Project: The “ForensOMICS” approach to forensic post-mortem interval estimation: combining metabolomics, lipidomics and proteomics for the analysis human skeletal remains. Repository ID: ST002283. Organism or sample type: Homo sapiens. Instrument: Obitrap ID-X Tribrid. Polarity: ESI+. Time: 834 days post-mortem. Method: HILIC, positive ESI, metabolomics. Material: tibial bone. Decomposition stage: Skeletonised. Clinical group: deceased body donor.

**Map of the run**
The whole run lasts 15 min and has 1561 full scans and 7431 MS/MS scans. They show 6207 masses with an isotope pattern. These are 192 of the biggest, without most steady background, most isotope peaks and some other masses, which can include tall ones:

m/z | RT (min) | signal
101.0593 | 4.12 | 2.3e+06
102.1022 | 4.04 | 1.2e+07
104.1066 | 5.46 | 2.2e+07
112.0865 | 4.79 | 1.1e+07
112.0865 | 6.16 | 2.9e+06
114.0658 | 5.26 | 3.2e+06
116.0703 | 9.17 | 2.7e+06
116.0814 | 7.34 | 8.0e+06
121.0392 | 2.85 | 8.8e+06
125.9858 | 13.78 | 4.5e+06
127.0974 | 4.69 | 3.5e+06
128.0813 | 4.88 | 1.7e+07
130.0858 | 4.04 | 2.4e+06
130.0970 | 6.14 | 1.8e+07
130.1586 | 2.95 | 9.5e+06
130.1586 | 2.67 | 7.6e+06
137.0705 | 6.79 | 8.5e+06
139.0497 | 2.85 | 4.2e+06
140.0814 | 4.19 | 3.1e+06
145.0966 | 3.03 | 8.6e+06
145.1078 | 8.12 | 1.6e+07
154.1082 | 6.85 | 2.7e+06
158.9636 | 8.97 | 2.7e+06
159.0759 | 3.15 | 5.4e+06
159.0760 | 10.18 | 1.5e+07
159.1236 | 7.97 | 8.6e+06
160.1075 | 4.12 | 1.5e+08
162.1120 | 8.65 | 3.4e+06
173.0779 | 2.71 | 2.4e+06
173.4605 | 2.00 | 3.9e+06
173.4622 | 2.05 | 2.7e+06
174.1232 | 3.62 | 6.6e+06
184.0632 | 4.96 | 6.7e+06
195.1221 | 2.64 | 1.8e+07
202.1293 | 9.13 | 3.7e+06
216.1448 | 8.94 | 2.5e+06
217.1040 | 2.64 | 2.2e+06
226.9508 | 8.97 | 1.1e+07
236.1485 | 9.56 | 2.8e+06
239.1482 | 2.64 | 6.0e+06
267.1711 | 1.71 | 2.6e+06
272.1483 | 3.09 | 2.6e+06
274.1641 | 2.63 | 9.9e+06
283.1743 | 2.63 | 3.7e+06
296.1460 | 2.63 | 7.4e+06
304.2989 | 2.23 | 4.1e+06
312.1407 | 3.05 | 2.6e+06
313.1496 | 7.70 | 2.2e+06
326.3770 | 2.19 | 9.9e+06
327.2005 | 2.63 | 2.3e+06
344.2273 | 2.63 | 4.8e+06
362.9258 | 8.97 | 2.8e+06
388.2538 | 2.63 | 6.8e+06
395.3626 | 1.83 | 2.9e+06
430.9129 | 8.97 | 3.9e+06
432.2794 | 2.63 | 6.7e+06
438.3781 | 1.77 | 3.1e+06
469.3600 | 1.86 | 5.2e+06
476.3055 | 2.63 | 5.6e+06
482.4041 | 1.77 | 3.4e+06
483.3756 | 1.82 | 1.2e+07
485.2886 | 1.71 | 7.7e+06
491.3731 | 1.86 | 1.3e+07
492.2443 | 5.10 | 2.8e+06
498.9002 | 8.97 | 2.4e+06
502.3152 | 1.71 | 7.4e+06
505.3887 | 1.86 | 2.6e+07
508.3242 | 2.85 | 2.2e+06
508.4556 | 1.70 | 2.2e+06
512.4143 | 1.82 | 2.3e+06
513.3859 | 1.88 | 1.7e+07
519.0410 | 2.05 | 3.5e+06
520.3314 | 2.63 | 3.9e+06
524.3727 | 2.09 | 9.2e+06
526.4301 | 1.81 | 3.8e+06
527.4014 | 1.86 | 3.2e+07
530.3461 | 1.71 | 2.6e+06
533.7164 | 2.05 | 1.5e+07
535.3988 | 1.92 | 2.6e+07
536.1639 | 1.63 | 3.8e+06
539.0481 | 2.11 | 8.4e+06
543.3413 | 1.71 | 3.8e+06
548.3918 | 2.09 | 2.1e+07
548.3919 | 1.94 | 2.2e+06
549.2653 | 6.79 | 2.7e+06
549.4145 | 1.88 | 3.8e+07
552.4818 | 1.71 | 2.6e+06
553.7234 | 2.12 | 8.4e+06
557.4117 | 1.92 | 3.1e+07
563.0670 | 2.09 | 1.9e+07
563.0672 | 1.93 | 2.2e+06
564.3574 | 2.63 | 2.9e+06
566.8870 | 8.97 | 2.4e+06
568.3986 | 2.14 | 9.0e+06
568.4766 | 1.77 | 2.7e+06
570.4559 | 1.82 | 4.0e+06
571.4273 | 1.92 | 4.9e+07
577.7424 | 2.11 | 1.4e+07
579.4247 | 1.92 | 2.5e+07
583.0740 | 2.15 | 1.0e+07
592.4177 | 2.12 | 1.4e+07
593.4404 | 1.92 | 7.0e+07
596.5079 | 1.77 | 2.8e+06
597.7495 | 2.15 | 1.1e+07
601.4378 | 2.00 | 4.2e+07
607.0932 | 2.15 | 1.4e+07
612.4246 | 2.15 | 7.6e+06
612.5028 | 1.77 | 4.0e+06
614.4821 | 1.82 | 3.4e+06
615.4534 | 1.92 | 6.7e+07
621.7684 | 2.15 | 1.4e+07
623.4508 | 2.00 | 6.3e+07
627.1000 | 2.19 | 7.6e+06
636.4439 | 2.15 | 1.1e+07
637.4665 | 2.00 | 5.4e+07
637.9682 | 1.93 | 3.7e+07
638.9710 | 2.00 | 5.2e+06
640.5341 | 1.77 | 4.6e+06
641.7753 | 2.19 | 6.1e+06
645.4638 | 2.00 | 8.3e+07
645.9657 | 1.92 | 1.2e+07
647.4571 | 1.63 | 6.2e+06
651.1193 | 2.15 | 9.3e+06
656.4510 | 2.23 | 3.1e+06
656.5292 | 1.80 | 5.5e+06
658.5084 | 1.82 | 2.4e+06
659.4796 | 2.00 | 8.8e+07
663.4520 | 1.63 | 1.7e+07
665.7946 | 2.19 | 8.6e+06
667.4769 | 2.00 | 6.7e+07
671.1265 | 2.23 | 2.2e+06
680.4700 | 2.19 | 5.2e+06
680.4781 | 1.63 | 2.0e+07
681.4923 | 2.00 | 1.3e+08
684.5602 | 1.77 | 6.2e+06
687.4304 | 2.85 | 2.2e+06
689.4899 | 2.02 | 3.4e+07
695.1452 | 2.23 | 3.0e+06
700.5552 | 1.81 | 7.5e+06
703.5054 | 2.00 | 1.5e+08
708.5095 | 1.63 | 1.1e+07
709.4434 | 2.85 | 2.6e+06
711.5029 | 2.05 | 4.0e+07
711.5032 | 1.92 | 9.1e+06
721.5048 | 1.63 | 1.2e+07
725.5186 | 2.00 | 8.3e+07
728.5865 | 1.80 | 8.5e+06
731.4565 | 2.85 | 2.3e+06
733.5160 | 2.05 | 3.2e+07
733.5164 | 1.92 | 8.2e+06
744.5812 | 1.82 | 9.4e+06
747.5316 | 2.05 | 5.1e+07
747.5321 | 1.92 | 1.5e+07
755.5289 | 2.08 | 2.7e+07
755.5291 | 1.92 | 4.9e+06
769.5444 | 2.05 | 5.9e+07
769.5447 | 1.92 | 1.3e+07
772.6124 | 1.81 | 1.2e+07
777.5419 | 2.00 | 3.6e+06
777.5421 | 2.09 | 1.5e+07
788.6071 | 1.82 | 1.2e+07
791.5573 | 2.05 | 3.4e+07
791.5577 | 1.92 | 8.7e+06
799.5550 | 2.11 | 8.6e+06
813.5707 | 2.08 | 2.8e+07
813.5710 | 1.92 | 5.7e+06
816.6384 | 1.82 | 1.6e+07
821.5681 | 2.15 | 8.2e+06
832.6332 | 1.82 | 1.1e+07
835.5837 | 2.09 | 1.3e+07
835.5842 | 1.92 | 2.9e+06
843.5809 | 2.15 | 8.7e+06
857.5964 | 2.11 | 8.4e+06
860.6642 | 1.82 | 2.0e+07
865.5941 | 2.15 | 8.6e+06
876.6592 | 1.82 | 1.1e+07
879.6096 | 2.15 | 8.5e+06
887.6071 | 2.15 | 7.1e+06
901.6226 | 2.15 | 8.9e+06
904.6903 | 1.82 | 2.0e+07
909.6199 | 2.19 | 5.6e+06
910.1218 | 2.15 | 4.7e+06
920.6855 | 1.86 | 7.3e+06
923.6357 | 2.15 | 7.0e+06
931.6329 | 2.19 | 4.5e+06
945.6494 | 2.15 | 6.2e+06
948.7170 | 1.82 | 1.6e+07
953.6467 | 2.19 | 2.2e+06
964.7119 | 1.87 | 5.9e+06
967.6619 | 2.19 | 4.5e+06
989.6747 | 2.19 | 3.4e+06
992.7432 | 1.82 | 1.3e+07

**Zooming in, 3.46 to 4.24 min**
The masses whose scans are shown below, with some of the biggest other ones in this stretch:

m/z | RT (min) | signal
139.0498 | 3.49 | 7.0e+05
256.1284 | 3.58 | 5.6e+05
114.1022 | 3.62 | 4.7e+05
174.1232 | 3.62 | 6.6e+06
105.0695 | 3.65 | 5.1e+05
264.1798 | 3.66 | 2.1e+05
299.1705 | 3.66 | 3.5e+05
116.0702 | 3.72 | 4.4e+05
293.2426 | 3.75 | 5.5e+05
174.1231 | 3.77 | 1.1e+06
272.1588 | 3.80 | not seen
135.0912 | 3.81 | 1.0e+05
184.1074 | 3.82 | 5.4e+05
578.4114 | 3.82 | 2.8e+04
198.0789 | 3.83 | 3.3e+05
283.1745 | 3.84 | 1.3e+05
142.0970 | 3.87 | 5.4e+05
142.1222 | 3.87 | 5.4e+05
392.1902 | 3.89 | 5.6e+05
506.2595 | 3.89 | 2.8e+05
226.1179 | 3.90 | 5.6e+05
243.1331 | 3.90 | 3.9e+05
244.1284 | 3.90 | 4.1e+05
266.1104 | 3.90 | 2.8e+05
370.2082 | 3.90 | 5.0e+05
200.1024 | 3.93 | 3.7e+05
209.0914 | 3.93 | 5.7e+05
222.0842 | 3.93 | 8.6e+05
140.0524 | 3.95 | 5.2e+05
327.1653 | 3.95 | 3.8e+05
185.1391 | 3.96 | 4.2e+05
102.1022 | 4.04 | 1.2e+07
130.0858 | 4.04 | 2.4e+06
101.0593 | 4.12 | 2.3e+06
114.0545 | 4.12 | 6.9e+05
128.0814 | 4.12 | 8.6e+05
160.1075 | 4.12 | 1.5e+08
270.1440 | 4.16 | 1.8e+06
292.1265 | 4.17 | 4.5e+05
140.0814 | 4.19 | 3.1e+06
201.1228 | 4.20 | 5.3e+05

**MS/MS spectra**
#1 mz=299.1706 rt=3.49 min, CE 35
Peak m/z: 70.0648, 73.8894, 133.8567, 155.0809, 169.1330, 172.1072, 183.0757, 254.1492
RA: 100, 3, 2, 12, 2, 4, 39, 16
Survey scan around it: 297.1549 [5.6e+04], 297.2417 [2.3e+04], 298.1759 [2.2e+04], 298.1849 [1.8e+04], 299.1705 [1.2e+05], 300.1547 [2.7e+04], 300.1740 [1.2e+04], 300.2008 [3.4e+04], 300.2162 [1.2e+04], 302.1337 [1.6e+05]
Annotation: The ion is C13H23N4O4+. (p = 0.98).
Assigned peaks: 70.0648: C4H8N+; 155.0809: C7H11N2O2+; 172.1072: C7H14N3O2+; 183.0757: C8H11N2O3+; 254.1492: C12H20N3O3+ (loss of CH3NO)

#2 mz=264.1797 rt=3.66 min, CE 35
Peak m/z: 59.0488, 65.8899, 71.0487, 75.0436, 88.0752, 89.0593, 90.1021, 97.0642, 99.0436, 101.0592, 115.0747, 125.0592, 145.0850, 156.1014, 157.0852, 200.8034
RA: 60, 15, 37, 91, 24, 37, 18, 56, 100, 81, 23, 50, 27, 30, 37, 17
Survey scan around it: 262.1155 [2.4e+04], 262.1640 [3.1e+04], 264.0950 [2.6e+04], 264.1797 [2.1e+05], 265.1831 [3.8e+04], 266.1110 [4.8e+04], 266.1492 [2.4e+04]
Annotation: The ion is C12H26NO5+. (p = 0.97). Likely class: Organooxygen compounds.
Assigned peaks: 59.0488: C3H7O+; 71.0487: C4H7O+; 75.0436: C3H7O2+; 88.0752: C4H10NO+; 89.0593: C4H9O2+; 97.0642: C6H9O+; 99.0436: C5H7O2+; 101.0592: C5H9O2+; 115.0747: C6H11O2+; 125.0592: C7H9O2+; 145.0850: C7H13O3+

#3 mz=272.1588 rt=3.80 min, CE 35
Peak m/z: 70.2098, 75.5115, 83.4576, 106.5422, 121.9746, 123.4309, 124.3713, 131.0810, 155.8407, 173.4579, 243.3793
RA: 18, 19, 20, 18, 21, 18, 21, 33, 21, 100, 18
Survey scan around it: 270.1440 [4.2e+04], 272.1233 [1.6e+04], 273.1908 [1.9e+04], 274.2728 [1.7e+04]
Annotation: Ion formula probably C12H22N3O4+. A better scan would help confirm this. Some main peaks are unassigned, so the spectrum may be mixed.

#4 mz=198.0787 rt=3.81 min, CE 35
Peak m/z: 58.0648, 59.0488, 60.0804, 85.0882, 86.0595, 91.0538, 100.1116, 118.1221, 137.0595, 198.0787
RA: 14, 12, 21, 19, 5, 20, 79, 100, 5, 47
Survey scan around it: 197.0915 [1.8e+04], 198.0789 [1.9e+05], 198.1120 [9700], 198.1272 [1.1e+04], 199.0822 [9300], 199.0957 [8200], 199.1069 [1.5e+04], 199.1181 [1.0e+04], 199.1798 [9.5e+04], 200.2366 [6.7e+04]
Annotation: Ion formula probably C6H16NO4S+. (p = 0.83).
Assigned peaks: 58.0648: C3H8N+; 59.0488: C3H7O+; 60.0804: C3H10N+; 86.0595: C4H8NO+; 100.1116: C6H14N+ (loss of H2O4S); 118.1221: C6H16NO+ (loss of SO3); 198.0787: C6H16NO4S+ (precursor)

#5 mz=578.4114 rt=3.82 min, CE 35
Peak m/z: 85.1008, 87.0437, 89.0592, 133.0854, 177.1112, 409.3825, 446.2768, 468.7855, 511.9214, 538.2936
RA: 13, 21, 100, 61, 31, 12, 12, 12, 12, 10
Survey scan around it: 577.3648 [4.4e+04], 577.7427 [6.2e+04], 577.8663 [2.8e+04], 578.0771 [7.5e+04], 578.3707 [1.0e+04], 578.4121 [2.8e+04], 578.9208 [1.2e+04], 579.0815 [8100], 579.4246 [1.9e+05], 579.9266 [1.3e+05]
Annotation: Not annotated. The spectrum may be mixed.

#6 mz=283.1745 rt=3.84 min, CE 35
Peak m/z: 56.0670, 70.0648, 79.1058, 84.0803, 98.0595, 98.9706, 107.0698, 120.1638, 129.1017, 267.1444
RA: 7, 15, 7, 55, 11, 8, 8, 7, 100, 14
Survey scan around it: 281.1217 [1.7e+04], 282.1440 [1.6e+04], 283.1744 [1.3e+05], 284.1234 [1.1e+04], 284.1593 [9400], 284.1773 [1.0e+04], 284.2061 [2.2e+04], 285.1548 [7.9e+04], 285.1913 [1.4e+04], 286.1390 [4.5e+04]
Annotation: Not annotated.

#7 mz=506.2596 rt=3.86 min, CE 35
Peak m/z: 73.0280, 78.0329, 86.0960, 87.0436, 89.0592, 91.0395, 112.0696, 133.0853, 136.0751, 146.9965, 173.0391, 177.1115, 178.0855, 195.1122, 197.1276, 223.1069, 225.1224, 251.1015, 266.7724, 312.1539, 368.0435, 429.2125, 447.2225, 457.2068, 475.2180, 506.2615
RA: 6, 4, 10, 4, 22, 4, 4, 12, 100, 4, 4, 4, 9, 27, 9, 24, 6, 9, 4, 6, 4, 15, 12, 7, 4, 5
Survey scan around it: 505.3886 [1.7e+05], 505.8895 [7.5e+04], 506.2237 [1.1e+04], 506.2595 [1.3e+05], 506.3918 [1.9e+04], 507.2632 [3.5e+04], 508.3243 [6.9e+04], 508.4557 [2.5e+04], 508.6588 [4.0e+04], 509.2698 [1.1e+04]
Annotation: Ion formula probably C24H36N5O7+. (p = 0.54).
Assigned peaks: 73.0280: C3H5O2+; 86.0960: C5H12N+; 87.0436: C4H7O2+; 136.0751: C8H10NO+; 178.0855: C10H12NO2+; 195.1122: C10H15N2O2+; 197.1276: C10H17N2O2+; 223.1069: C11H15N2O3+; 225.1224: C11H17N2O3+; 251.1015: C12H15N2O4+; 312.1539: C14H22N3O5+; 447.2225: C22H31N4O6+ (loss of C2H5NO); 457.2068: C23H29N4O6+; 506.2615: C24H36N5O7+ (precursor)

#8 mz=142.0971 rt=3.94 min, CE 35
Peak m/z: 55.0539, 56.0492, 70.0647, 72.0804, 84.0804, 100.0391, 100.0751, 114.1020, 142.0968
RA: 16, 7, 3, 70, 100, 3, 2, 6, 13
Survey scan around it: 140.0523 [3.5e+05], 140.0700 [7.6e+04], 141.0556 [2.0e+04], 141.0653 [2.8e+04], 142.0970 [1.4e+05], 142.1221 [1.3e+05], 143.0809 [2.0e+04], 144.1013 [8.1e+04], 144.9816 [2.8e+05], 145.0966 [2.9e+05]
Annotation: C6H12N3O+; most likely C6H11N3O as [M+H]+. No structure assigned. (p = 0.88).
Candidates for C6H11N3O [M+H]+, with the chance of each: 2-amino-4-propan-2-yl-1,4-dihydroimidazol-5-one, CC(C)C1N=C(N)NC1=O 0.04; 2-amino-4-propyl-1,4-dihydroimidazol-5-one, CCCC1N=C(N)NC1=O 0.03; 4-amino-5-ethyl-5-methyl-1H-imidazol-2-one, CCC1(C)NC(=O)N=C1N 0.03; 2-amino-4-ethyl-4-methyl-1H-imidazol-5-one, CCC1(C)N=C(N)NC1=O 0.03; not listed 0.87
Assigned peaks: 55.0539: C4H7+ (loss of C2H5N3O); 56.0492: C3H6N+ (loss of C3H6N2O); 72.0804: C4H10N+ (loss of C2H2N2O); 84.0804: C5H10N+ (loss of CH2N2O); 114.1020: C5H12N3+ (loss of CO); 142.0968: C6H12N3O+ (precursor)

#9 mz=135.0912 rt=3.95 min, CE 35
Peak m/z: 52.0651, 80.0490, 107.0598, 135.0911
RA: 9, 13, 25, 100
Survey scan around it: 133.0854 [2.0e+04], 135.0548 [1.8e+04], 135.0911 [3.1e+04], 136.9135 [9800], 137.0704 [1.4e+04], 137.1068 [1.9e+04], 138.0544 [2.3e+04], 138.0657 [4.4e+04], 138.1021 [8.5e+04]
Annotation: C8H11N2+; most likely C8H10N2 as [M+H]+. No structure assigned. (p = 0.83).
Candidates for C8H10N2 [M+H]+, with the chance of each: 6,7-Dihydro-5-methyl-5H-cyclopenta[b]pyrazine, CC1CCc2nccnc21 0.25; 4-(azetidin-1-yl)pyridine, c1cc(N2CCC2)ccn1 0.04; not listed 0.71
Assigned peaks: 80.0490: C5H6N+ (loss of C3H5N); 107.0598: C6H7N2+ (loss of C2H4); 135.0911: C8H11N2+ (precursor)

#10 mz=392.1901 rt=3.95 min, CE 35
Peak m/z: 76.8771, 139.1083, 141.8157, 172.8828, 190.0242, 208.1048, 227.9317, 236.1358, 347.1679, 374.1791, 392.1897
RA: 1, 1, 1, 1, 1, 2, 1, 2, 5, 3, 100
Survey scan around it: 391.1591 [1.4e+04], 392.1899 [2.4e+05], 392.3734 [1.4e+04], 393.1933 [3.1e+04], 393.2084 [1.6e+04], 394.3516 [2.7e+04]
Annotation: Losses from the precursor: H2O to 374.1791, CH3NO to 347.1679.

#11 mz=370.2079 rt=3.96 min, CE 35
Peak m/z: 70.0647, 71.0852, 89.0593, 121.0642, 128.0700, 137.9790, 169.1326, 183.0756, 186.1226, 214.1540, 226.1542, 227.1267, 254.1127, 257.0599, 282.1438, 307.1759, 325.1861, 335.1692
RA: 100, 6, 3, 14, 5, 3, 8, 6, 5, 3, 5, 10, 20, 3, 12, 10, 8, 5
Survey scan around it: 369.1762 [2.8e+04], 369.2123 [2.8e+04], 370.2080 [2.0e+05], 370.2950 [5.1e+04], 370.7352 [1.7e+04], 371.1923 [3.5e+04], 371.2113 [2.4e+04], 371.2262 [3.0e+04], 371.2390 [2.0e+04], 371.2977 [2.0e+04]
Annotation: Unknown.

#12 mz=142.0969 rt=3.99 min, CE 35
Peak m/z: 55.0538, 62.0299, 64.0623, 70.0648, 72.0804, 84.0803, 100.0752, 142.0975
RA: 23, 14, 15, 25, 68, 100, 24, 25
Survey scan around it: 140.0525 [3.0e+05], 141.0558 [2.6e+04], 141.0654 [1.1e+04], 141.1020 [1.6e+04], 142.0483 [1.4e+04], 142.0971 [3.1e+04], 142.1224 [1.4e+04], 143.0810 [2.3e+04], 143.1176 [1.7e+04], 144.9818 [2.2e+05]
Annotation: C6H12N3O+; most likely C6H11N3O as [M+H]+. No structure assigned. (p = 0.84) The spectrum may be mixed.
Candidates for C6H11N3O [M+H]+, with the chance of each: 2-amino-4-propan-2-yl-1,4-dihydroimidazol-5-one, CC(C)C1N=C(N)NC1=O 0.04; 2-amino-4-propyl-1,4-dihydroimidazol-5-one, CCCC1N=C(N)NC1=O 0.03; 4-amino-5-ethyl-5-methyl-1H-imidazol-2-one, CCC1(C)NC(=O)N=C1N 0.03; 2-amino-4-ethyl-4-methyl-1H-imidazol-5-one, CCC1(C)N=C(N)NC1=O 0.03; not listed 0.87
Assigned peaks: 55.0538: C4H7+ (loss of C2H5N3O); 70.0648: C4H8N+ (loss of C2H4N2O); 72.0804: C4H10N+ (loss of C2H2N2O); 84.0803: C5H10N+ (loss of CH2N2O); 100.0752: C5H10NO+ (loss of CH2N2); 142.0975: C6H12N3O+ (precursor)

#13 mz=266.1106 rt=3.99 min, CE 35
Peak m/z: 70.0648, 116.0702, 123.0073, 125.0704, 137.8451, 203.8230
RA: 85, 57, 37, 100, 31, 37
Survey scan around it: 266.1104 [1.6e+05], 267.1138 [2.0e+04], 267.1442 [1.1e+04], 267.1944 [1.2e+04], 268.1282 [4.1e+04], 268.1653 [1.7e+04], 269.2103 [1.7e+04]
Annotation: The ion is C10H17N3NaO4+. (p = 0.94). Likely class: Carboxylic acids and derivatives. Another ion of the same compound would help confirm this.
Assigned peaks: 70.0648: C4H8N+; 116.0702: C5H10NO2+; 125.0704: C6H9N2O+

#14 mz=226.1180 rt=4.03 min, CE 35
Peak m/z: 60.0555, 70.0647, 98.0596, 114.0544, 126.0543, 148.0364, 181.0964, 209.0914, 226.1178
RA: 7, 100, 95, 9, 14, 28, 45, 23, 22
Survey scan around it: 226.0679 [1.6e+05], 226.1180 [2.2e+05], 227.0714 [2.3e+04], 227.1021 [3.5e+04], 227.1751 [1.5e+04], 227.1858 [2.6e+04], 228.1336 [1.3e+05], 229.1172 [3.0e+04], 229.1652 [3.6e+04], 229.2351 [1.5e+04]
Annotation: C10H16N3O3+; most likely C10H15N3O3 as [M+H]+. No structure assigned. (p = 0.72). Likely class: Carboxylic acids and derivatives.
Assigned peaks: 70.0647: C4H8N+; 98.0596: C5H8NO+; 114.0544: C5H8NO2+; 126.0543: C6H8NO2+; 181.0964: C9H13N2O2+ (loss of CH3NO); 209.0914: C10H13N2O3+ (loss of NH3); 226.1178: C10H16N3O3+ (precursor)

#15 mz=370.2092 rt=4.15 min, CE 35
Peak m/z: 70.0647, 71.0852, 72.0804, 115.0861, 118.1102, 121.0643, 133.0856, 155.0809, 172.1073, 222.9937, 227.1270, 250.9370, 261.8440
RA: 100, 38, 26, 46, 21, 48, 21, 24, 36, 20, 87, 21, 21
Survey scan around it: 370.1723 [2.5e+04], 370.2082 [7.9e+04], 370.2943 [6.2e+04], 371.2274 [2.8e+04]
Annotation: Unknown. The spectrum may be mixed.

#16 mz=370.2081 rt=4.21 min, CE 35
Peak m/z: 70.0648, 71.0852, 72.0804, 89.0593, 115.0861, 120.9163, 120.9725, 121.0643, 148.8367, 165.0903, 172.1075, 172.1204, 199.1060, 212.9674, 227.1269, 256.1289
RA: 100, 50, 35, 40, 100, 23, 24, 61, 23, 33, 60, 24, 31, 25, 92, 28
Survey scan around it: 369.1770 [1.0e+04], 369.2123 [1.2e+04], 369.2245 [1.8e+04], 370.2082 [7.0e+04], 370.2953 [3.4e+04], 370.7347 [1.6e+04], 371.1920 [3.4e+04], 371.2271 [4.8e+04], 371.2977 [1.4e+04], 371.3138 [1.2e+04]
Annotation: No annotation.

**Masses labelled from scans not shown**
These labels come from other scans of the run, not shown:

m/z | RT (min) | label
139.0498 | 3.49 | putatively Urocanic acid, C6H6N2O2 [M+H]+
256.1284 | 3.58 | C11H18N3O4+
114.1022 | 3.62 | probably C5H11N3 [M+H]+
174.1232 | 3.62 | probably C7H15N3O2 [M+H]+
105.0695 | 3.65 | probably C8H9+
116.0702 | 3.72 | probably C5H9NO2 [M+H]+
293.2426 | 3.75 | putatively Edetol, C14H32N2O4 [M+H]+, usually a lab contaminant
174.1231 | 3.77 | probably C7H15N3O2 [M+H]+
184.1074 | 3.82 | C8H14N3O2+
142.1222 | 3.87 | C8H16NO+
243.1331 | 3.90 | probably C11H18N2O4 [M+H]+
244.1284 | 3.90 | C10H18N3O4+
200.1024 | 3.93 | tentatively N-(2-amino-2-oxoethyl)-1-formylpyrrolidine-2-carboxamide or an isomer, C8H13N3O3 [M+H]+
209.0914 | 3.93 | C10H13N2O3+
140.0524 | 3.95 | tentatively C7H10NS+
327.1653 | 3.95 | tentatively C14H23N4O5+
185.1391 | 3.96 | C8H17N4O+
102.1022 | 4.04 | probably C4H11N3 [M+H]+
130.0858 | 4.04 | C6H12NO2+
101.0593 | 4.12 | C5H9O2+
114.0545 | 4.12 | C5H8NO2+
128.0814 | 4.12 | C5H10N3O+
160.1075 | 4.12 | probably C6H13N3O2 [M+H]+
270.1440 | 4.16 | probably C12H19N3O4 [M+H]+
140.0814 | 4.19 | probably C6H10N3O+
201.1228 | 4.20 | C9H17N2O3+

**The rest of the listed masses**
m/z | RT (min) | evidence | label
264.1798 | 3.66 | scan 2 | C12H26NO5+
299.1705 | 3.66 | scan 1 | C13H23N4O4+
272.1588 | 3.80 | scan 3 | tentatively C12H22N3O4+ (the spectrum may be mixed) (not in the survey scan, so doubtful)
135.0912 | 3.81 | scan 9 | probably C8H10N2 [M+H]+
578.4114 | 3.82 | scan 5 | unknown
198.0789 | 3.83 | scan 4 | tentatively C6H16NO4S+
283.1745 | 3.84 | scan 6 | unknown
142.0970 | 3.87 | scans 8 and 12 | probably C6H11N3O [M+H]+
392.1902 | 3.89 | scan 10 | unknown
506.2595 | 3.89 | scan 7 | tentatively C24H36N5O7+
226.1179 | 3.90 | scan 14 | probably C10H15N3O3 [M+H]+
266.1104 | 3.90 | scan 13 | probably C10H17N3NaO4+
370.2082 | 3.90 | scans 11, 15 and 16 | unknown
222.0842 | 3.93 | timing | probably [M+Na]+ of the molecule that gives 200.1024 (C8H13N3O3)
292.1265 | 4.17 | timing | probably [M+Na]+ of the molecule that gives 270.1440 (C12H19N3O4)

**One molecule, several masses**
- At 3.93 min, 2 masses probably come from one molecule, tentatively N-(2-amino-2-oxoethyl)-1-formylpyrrolidine-2-carboxamide or an isomer (C8H13N3O3): 200.1024 [M+H]+ and 222.0842 [M+Na]+.
- At 4.16 min, 2 masses probably come from one molecule, C12H19N3O4: 270.1440 [M+H]+ and 292.1265 [M+Na]+.